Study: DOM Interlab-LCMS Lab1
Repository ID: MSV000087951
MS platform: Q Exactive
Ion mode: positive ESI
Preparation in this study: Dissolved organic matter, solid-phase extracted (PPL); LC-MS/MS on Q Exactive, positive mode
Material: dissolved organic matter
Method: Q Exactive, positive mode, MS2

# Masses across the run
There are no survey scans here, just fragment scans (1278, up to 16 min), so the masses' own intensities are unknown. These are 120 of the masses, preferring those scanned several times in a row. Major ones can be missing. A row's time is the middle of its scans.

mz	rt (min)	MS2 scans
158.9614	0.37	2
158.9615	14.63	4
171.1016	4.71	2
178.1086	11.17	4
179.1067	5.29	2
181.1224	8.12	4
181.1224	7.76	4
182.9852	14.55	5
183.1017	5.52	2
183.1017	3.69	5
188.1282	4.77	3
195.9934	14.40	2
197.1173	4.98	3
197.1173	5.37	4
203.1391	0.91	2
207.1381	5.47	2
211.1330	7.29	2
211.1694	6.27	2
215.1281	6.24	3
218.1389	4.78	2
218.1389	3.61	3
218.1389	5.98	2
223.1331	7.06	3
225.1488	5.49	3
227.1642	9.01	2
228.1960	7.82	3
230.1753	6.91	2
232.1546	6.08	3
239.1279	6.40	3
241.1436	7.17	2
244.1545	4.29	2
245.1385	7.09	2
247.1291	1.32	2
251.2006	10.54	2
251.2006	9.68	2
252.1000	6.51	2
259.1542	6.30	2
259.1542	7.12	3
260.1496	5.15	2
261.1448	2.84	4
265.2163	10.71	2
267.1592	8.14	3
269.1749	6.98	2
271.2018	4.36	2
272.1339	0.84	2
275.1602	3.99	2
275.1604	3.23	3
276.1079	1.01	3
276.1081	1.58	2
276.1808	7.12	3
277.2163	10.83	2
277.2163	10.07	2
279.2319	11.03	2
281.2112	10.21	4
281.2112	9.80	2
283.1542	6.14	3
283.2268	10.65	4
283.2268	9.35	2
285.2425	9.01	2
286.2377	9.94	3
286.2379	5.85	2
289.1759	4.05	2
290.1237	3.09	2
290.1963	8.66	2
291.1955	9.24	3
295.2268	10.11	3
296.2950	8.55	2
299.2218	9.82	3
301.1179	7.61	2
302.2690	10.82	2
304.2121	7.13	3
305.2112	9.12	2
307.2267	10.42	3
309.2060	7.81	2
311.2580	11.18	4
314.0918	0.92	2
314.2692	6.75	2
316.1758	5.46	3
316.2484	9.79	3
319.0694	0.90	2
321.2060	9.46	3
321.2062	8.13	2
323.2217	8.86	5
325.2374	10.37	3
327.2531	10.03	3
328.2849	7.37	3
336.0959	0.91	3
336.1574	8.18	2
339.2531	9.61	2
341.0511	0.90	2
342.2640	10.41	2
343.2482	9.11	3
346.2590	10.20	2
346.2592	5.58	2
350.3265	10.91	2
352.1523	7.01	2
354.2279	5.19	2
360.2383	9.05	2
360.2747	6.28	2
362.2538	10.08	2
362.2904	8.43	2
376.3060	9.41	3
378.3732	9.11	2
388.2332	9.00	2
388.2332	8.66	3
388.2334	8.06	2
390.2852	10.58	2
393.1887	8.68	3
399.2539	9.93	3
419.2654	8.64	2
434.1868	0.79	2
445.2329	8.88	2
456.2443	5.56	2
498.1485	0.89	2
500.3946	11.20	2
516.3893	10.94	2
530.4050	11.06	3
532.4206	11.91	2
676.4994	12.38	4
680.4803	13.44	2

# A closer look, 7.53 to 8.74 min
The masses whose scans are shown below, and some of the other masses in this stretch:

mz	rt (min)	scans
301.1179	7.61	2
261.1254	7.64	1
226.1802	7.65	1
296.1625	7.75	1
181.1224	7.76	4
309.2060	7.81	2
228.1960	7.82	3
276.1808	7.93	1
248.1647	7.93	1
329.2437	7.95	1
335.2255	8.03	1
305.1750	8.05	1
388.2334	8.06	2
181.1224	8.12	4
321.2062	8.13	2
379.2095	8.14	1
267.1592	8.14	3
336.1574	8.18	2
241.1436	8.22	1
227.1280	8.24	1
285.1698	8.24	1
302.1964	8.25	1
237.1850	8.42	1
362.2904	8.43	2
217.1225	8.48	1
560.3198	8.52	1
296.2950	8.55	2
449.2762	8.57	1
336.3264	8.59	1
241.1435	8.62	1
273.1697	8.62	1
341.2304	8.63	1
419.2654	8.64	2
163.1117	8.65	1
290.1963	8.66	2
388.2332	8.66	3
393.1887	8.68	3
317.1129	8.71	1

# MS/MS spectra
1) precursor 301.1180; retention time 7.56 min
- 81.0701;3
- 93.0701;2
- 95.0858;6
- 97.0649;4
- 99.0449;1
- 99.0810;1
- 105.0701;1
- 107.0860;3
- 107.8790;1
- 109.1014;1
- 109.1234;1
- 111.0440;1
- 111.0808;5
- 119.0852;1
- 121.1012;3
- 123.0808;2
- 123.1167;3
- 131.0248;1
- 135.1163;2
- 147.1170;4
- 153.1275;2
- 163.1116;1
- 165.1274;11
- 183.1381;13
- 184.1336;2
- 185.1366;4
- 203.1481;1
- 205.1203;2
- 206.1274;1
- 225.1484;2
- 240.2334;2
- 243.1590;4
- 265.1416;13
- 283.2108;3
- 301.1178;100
Ion C13H23ClNaO4+, likely [M+Na]+ of C13H23ClO4; structure open. A better scan would help confirm this.
Peak formulas, by exact mass: 81.0701 = C6H9+; 93.0701 = C7H9+; 95.0858 = C7H11+; 97.0649 = C6H9O+; 99.0449 = C5H7O2+; 99.0810 = C6H11O+; 105.0701 = C8H9+; 107.0860 = C8H11+; 109.1014 = C8H13+; 111.0440 = C6H7O2+; 111.0808 = C7H11O+; 119.0852 = C9H11+; 123.0808 = C8H11O+; 123.1167 = C9H15+; 135.1163 = C10H15+; 147.1170 = C11H15+; 153.1275 = C10H17O+; 163.1116 = C11H15O+; 165.1274 = C11H17O+; 183.1381 = C11H19O2+; 205.1203 = C11H18NaO2+; 225.1484 = C13H21O3+; 243.1590 = C13H23O4+; 265.1416 = C13H22NaO4+; 301.1178 = C13H23ClNaO4+ (precursor)

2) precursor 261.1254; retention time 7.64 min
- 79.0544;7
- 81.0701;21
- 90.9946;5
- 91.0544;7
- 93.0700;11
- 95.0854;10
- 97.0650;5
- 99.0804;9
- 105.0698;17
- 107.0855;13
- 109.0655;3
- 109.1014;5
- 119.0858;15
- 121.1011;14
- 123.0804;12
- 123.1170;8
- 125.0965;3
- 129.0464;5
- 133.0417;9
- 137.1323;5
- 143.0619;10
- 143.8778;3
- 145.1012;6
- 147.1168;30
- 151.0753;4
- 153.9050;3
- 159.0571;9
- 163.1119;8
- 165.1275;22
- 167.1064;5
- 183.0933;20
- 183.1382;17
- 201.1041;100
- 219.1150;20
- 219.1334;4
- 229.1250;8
Mass differences fit C2H2O to 219.1150, C2H4O2 to 201.1041. By mass alone: 165.1275 C11H17O+, 163.1119 C11H15O+, 147.1168 C11H15+, 145.1012 C11H13+, 137.1323 C10H17+, 123.1170 C9H15+, 123.0804 C8H11O+, 119.0858 C9H11+, 109.1014 C8H13+, 107.0855 C8H11+, 105.0698 C8H9+, 99.0804 C6H11O+, 97.0650 C6H9O+, 95.0854 C7H11+, 93.0700 C7H9+, 91.0544 C7H7+, 81.0701 C6H9+, 79.0544 C6H7+. Ranked ion formulas (unconfirmed): C12H22O4P+, score 0.33; C14H22KO2+, score 0.10.

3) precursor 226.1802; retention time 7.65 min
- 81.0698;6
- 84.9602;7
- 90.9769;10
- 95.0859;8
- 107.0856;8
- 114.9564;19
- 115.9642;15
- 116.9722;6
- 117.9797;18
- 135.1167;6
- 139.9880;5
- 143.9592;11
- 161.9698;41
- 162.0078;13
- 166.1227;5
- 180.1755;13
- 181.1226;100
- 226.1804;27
Tentative composition C13H24NO2+. Another ion of the same compound would help confirm this.

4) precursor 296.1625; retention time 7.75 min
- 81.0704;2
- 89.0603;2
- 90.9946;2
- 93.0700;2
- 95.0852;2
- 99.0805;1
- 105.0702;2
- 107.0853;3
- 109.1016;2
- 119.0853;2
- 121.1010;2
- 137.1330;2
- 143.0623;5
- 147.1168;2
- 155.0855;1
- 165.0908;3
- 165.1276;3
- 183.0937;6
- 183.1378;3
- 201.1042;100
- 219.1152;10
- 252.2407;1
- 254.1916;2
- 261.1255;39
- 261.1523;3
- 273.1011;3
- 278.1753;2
Ion C13H27ClNO4+, likely [M+NH4]+ of C13H23ClO4; structure open. Another ion of the same compound would help confirm this.
Peak formulas, by exact mass: 143.0623 = C8H12Cl+; 183.0937 = C11H16Cl+; 201.1042 = C11H18ClO+; 219.1152 = C11H20ClO2+; 261.1255 = C13H22ClO3+

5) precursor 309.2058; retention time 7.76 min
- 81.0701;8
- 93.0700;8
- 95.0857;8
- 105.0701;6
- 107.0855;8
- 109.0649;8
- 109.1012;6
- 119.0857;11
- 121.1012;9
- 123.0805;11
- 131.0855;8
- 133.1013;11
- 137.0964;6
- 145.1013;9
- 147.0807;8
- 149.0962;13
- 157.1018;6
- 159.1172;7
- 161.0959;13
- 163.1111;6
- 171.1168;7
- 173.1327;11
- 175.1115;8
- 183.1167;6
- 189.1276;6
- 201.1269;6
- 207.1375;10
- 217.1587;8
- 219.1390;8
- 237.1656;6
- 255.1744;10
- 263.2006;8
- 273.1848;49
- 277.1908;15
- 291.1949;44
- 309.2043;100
Mass differences fit H2O to 291.1949, 2 H2O to 273.1848, CH2O2 to 263.2006, 3 H2O to 255.1744. By mass alone: 173.1327 C13H17+, 161.0959 C11H13O+, 159.1172 C12H15+, 149.0962 C10H13O+, 145.1013 C11H13+, 137.0964 C9H13O+, 133.1013 C10H13+, 131.0855 C10H11+, 123.0805 C8H11O+, 119.0857 C9H11+, 109.1012 C8H13+, 109.0649 C7H9O+, 107.0855 C8H11+, 105.0701 C8H9+, 95.0857 C7H11+, 93.0700 C7H9+, 81.0701 C6H9+.

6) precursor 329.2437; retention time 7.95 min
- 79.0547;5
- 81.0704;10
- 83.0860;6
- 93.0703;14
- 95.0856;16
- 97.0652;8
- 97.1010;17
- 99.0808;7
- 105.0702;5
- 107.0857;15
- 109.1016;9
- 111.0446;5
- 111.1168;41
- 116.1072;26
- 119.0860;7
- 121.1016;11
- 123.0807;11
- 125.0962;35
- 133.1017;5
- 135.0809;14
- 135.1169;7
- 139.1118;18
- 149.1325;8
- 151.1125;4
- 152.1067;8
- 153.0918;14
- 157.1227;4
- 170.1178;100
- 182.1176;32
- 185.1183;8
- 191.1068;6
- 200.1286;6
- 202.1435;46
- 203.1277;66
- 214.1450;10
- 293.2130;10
Ranked ion formulas (unconfirmed): C17H33N2O4+, score 0.73. The first would be C17H32N2O4 as [M+H]+. If C17H33N2O4+: assigned product ions: 214.1450 C11H20NO3+, 203.1277 C10H19O4+, 202.1435 C10H20NO3+, 200.1286 C10H18NO3+, 185.1183 C10H17O3+, 182.1176 C10H16NO2+, 170.1178 C9H16NO2+, 157.1227 C9H17O2+, 153.0918 C9H13O2+, 152.1067 C9H14NO+, 151.1125 C10H15O+, 149.1325 C11H17+, 139.1118 C9H15O+, 135.1169 C10H15+, 135.0809 C9H11O+, 133.1017 C10H13+, 125.0962 C8H13O+, 123.0807 C8H11O+, 119.0860 C9H11+, 116.1072 C6H14NO+, 111.1168 C8H15+, 111.0446 C6H7O2+, 109.1016 C8H13+, 107.0857 C8H11+, 105.0702 C8H9+, 99.0808 C6H11O+, 97.1010 C7H13+, 97.0652 C6H9O+, 95.0856 C7H11+, 93.0703 C7H9+, 83.0860 C6H11+, 81.0704 C6H9+, 79.0547 C6H7+.

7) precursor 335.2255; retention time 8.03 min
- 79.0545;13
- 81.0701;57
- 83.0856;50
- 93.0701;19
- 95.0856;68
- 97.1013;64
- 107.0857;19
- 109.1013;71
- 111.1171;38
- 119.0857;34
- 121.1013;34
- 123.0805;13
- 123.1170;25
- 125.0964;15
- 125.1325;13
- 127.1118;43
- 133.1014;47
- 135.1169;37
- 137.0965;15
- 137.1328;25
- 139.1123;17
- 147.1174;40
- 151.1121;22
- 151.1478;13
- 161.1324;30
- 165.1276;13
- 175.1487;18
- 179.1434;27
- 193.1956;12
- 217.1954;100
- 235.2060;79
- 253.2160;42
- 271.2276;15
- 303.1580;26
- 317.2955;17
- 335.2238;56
Ranked ion formulas (unconfirmed): C17H35O4S+, score 0.81. The first would be C17H34O4S as [M+H]+. If C17H35O4S+: peaks explained: 271.2276 C16H31O3+, 253.2160 C16H29O2+, 235.2060 C16H27O+, 217.1954 C16H25+, 193.1956 C14H25+, 179.1434 C12H19O+, 175.1487 C13H19+, 165.1276 C11H17O+, 161.1324 C12H17+, 151.1478 C11H19+, 151.1121 C10H15O+, 147.1174 C11H15+, 139.1123 C9H15O+, 137.1328 C10H17+, 137.0965 C9H13O+, 135.1169 C10H15+, 133.1014 C10H13+, 127.1118 C8H15O+, 125.1325 C9H17+, 125.0964 C8H13O+, 123.1170 C9H15+, 123.0805 C8H11O+, 119.0857 C9H11+, 111.1171 C8H15+, 109.1013 C8H13+, 107.0857 C8H11+, 97.1013 C7H13+, 95.0856 C7H11+, 93.0701 C7H9+, 83.0856 C6H11+, 81.0701 C6H9+, 79.0545 C6H7+.

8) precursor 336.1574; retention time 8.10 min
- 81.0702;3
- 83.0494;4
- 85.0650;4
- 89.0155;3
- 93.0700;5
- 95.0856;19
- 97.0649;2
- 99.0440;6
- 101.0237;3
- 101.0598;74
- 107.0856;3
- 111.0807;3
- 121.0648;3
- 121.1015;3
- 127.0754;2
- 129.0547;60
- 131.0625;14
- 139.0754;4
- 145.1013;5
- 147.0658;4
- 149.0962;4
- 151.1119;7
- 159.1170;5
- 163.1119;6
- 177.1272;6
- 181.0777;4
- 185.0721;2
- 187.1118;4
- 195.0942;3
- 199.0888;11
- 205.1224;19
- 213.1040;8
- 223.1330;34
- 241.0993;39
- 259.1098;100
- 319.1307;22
Ion C15H27ClNO5+, likely [M+NH4]+ of C15H23ClO5; structure open.
Peak formulas, by exact mass: 83.0494 = C5H7O+; 93.0700 = C7H9+; 95.0856 = C7H11+; 99.0440 = C5H7O2+; 101.0598 = C5H9O2+; 129.0547 = C6H9O3+; 131.0625 = C7H12Cl+; 139.0754 = C8H11O2+; 145.1013 = C11H13+; 149.0962 = C10H13O+; 151.1119 = C10H15O+; 159.1170 = C12H15+; 163.1119 = C11H15O+; 177.1272 = C12H17O+; 187.1118 = C13H15O+; 199.0888 = C11H16ClO+; 205.1224 = C13H17O2+; 213.1040 = C12H18ClO+; 223.1330 = C13H19O3+; 241.0993 = C13H18ClO2+; 259.1098 = C13H20ClO3+; 319.1307 = C15H24ClO5+

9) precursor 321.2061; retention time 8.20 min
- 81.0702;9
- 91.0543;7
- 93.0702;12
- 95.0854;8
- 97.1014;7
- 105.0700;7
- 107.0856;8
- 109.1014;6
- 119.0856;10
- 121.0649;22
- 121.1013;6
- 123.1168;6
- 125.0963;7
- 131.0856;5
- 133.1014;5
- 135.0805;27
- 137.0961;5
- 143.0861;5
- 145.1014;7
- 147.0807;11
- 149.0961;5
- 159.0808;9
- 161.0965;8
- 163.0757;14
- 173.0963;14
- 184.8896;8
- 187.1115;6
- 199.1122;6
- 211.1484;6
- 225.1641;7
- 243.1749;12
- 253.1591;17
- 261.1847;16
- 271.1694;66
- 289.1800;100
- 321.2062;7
Ion C19H29O4+, likely [M+H]+ of C19H28O4; structure open.
Peak formulas, by exact mass: 81.0702 = C6H9+; 91.0543 = C7H7+; 93.0702 = C7H9+; 95.0854 = C7H11+; 97.1014 = C7H13+; 105.0700 = C8H9+; 107.0856 = C8H11+; 109.1014 = C8H13+; 119.0856 = C9H11+; 121.0649 = C8H9O+; 123.1168 = C9H15+; 125.0963 = C8H13O+; 131.0856 = C10H11+; 133.1014 = C10H13+; 135.0805 = C9H11O+; 137.0961 = C9H13O+; 143.0861 = C11H11+; 145.1014 = C11H13+; 147.0807 = C10H11O+; 149.0961 = C10H13O+; 159.0808 = C11H11O+; 161.0965 = C11H13O+; 163.0757 = C10H11O2+; 173.0963 = C12H13O+; 187.1115 = C13H15O+; 211.1484 = C16H19+; 225.1641 = C17H21+; 243.1749 = C17H23O+; 253.1591 = C18H21O+; 261.1847 = C17H25O2+; 271.1694 = C18H23O2+; 289.1800 = C18H25O3+; 321.2062 = C19H29O4+ (precursor)

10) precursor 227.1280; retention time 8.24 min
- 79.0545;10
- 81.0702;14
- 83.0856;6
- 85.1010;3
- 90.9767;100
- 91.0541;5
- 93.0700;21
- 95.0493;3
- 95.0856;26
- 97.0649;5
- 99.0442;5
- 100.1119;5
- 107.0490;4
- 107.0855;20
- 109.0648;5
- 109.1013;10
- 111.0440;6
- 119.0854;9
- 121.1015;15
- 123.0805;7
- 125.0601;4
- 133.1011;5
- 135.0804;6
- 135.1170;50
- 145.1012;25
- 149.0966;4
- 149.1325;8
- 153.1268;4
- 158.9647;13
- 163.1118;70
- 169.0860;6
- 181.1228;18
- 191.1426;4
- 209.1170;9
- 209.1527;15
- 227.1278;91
Ion C12H19O4+, likely [M+H]+ of C12H18O4; structure open.
Peak formulas, by exact mass: 79.0545 = C6H7+; 81.0702 = C6H9+; 83.0856 = C6H11+; 91.0541 = C7H7+; 93.0700 = C7H9+; 95.0856 = C7H11+; 97.0649 = C6H9O+; 99.0442 = C5H7O2+; 107.0855 = C8H11+; 109.0648 = C7H9O+; 109.1013 = C8H13+; 111.0440 = C6H7O2+; 119.0854 = C9H11+; 123.0805 = C8H11O+; 125.0601 = C7H9O2+; 133.1011 = C10H13+; 135.0804 = C9H11O+; 135.1170 = C10H15+; 145.1012 = C11H13+; 149.0966 = C10H13O+; 149.1325 = C11H17+; 163.1118 = C11H15O+; 169.0860 = C9H13O3+; 181.1228 = C11H17O2+; 209.1170 = C12H17O3+; 227.1278 = C12H19O4+ (precursor)

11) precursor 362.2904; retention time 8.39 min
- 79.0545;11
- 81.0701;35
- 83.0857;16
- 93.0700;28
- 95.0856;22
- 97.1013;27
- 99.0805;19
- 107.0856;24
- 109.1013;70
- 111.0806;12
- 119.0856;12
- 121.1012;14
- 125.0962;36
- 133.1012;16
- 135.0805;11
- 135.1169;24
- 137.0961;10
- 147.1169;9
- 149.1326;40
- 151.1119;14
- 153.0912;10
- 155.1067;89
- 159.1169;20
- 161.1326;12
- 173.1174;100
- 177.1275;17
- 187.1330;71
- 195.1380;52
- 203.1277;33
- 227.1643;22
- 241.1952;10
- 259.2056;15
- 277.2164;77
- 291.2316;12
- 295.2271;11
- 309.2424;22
Ion C19H40NO5+, likely [M+NH4]+ of C19H36O5; structure open. Likely class: Fatty Acyls.
Peak formulas, by exact mass: 79.0545 = C6H7+; 81.0701 = C6H9+; 83.0857 = C6H11+; 93.0700 = C7H9+; 95.0856 = C7H11+; 97.1013 = C7H13+; 99.0805 = C6H11O+; 107.0856 = C8H11+; 109.1013 = C8H13+; 111.0806 = C7H11O+; 119.0856 = C9H11+; 125.0962 = C8H13O+; 133.1012 = C10H13+; 135.0805 = C9H11O+; 135.1169 = C10H15+; 137.0961 = C9H13O+; 147.1169 = C11H15+; 149.1326 = C11H17+; 151.1119 = C10H15O+; 153.0912 = C9H13O2+; 155.1067 = C9H15O2+; 159.1169 = C12H15+; 161.1326 = C12H17+; 173.1174 = C9H17O3+; 177.1275 = C12H17O+; 187.1330 = C10H19O3+; 195.1380 = C12H19O2+; 203.1277 = C10H19O4+; 259.2056 = C18H27O+; 277.2164 = C18H29O2+; 291.2316 = C19H31O2+; 295.2271 = C18H31O3+; 309.2424 = C19H33O3+

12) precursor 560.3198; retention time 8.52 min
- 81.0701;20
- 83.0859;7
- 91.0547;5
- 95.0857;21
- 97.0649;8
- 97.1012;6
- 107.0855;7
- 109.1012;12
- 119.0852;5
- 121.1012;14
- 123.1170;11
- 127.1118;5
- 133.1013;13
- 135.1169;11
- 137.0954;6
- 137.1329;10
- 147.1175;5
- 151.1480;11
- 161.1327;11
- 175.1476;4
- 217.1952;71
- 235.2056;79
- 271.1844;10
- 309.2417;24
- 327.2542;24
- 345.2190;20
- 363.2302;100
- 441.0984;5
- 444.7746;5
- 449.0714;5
By mass alone: 161.1327 C12H17+, 151.1480 C11H19+, 147.1175 C11H15+, 137.1329 C10H17+, 135.1169 C10H15+, 133.1013 C10H13+, 127.1118 C8H15O+, 123.1170 C9H15+, 109.1012 C8H13+, 107.0855 C8H11+, 97.1012 C7H13+, 97.0649 C6H9O+, 95.0857 C7H11+, 91.0547 C7H7+, 83.0859 C6H11+, 81.0701 C6H9+. Ranked ion formulas (unconfirmed): C29H47NNaO8+, score 0.23.

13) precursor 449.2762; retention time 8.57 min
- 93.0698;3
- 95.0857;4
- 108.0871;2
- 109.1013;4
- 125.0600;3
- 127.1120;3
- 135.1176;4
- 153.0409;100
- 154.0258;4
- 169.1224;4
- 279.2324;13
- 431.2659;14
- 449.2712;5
Mass differences fit H2O to 431.2659. Ranked ion formulas (unconfirmed): C23H37N4O5+, score 0.82. The first would be C23H36N4O5 as [M+H]+. If C23H37N4O5+: peaks explained: 431.2659 C23H35N4O4+, 279.2324 C18H31O2+, 154.0258 C5H4N3O3+, 153.0409 C5H5N4O2+.

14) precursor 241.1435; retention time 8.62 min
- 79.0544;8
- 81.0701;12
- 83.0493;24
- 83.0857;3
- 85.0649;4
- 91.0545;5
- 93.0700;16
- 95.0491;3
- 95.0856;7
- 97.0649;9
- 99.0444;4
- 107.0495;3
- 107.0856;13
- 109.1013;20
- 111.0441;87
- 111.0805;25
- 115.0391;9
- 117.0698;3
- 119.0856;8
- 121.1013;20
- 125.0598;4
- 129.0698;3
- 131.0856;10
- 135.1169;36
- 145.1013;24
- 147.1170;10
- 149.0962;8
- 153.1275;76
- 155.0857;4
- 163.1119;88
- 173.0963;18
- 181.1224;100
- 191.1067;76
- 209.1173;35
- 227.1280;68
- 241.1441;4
Ion C13H21O4+, likely [M+H]+ of C13H20O4; structure open.
Peak formulas, by exact mass: 79.0544 = C6H7+; 81.0701 = C6H9+; 83.0493 = C5H7O+; 91.0545 = C7H7+; 93.0700 = C7H9+; 95.0856 = C7H11+; 97.0649 = C6H9O+; 107.0856 = C8H11+; 109.1013 = C8H13+; 111.0441 = C6H7O2+; 111.0805 = C7H11O+; 115.0391 = C5H7O3+; 119.0856 = C9H11+; 125.0598 = C7H9O2+; 131.0856 = C10H11+; 135.1169 = C10H15+; 145.1013 = C11H13+; 147.1170 = C11H15+; 149.0962 = C10H13O+; 153.1275 = C10H17O+; 163.1119 = C11H15O+; 173.0963 = C12H13O+; 181.1224 = C11H17O2+; 191.1067 = C12H15O2+; 209.1173 = C12H17O3+; 227.1280 = C12H19O4+; 241.1441 = C13H21O4+ (precursor)
Chance of each structure for C13H20O4 [M+H]+: 9% methyl 7-(3-hydroxy-5-oxocyclopenten-1-yl)heptanoate, COC(=O)CCCCCCC1=CC(O)CC1=O; 9% methyl 7-(2,5-dioxocyclopentyl)heptanoate, COC(=O)CCCCCCC1C(=O)CCC1=O; 4% methyl 7-(2-methyl-5-oxo-2H-furan-4-yl)heptanoate, COC(=O)CCCCCCC1=CC(C)OC1=O; 4% methyl 7-(4-hydroxy-5-oxocyclopenten-1-yl)heptanoate, COC(=O)CCCCCCC1=CCC(O)C1=O; 74% not listed

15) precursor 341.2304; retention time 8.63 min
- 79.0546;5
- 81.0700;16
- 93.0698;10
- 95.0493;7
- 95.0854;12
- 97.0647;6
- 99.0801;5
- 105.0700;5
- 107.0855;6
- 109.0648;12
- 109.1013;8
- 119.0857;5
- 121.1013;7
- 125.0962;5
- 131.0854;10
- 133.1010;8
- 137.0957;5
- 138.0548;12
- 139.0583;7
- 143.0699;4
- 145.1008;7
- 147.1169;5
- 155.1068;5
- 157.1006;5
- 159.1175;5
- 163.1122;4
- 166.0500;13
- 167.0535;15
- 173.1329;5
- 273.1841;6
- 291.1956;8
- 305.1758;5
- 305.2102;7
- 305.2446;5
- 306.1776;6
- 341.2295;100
Mass differences fit 2 H2O to 305.2102. By mass alone: 173.1329 C13H17+, 159.1175 C12H15+, 155.1068 C9H15O2+, 147.1169 C11H15+, 145.1008 C11H13+, 138.0548 C7H8NO2+, 133.1010 C10H13+, 131.0854 C10H11+, 125.0962 C8H13O+, 119.0857 C9H11+, 109.1013 C8H13+, 109.0648 C7H9O+, 107.0855 C8H11+, 105.0700 C8H9+, 99.0801 C6H11O+, 97.0647 C6H9O+, 95.0854 C7H11+, 95.0493 C6H7O+, 93.0698 C7H9+, 81.0700 C6H9+, 79.0546 C6H7+.

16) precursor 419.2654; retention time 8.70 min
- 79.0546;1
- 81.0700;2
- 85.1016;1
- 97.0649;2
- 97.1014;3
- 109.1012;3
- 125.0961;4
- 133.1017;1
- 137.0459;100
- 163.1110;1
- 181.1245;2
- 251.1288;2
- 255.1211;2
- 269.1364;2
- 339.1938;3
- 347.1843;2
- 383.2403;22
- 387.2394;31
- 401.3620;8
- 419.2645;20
Ion C22H35N4O4+, likely [M+H]+ of C22H34N4O4; structure open.
Peak formulas, by exact mass: 125.0961 = C8H13O+; 137.0459 = C5H5N4O+; 387.2394 = C21H31N4O3+; 419.2645 = C22H35N4O4+ (precursor)

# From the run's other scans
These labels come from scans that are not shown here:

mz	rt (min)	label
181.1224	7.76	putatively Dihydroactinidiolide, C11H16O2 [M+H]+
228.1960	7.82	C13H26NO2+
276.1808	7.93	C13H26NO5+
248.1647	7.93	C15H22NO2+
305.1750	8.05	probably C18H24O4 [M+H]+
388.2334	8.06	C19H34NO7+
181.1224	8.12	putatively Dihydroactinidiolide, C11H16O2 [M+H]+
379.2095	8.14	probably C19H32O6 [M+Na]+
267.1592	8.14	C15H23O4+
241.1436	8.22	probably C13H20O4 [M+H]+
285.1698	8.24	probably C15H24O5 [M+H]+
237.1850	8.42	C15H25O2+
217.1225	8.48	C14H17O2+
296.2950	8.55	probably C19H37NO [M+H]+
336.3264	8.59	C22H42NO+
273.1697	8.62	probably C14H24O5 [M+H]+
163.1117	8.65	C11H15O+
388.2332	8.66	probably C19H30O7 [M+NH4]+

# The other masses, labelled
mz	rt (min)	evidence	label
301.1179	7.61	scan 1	probably C13H23ClO4 [M+Na]+
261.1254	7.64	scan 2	unknown
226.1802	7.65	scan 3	tentatively C13H24NO2+
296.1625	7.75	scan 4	probably C13H23ClO4 [M+NH4]+
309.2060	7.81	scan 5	unknown
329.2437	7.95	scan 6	unknown
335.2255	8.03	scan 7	unknown
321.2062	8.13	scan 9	probably C19H28O4 [M+H]+
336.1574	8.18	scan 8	probably C15H23ClO5 [M+NH4]+
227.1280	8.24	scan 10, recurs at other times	probably C12H18O4 [M+H]+ (perhaps background, or a peak's tail)
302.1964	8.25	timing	probably [M+NH4]+ of the molecule that gives 285.1698 (C15H24O5)
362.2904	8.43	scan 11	probably C19H36O5 [M+NH4]+
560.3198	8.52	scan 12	unknown
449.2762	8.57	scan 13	unknown
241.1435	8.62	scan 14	probably C13H20O4 [M+H]+
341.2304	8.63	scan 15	unknown
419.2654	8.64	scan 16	probably C22H34N4O4 [M+H]+
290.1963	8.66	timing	probably [M+NH4]+ of the molecule that gives 273.1697 (C14H24O5)
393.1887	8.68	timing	probably [M+Na]+ of the molecule that gives 388.2332 (C19H30O7)
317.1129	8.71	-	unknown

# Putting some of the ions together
- At 8.24 min, 2 masses probably come from one molecule, C15H24O5: 285.1698 [M+H]+ and 302.1964 [M+NH4]+.
- At 8.62 min, 2 masses probably come from one molecule, C14H24O5: 273.1697 [M+H]+ and 290.1963 [M+NH4]+.
- At 8.66 min, 2 masses probably come from one molecule, C19H30O7: 388.2332 [M+NH4]+ and 393.1887 [M+Na]+.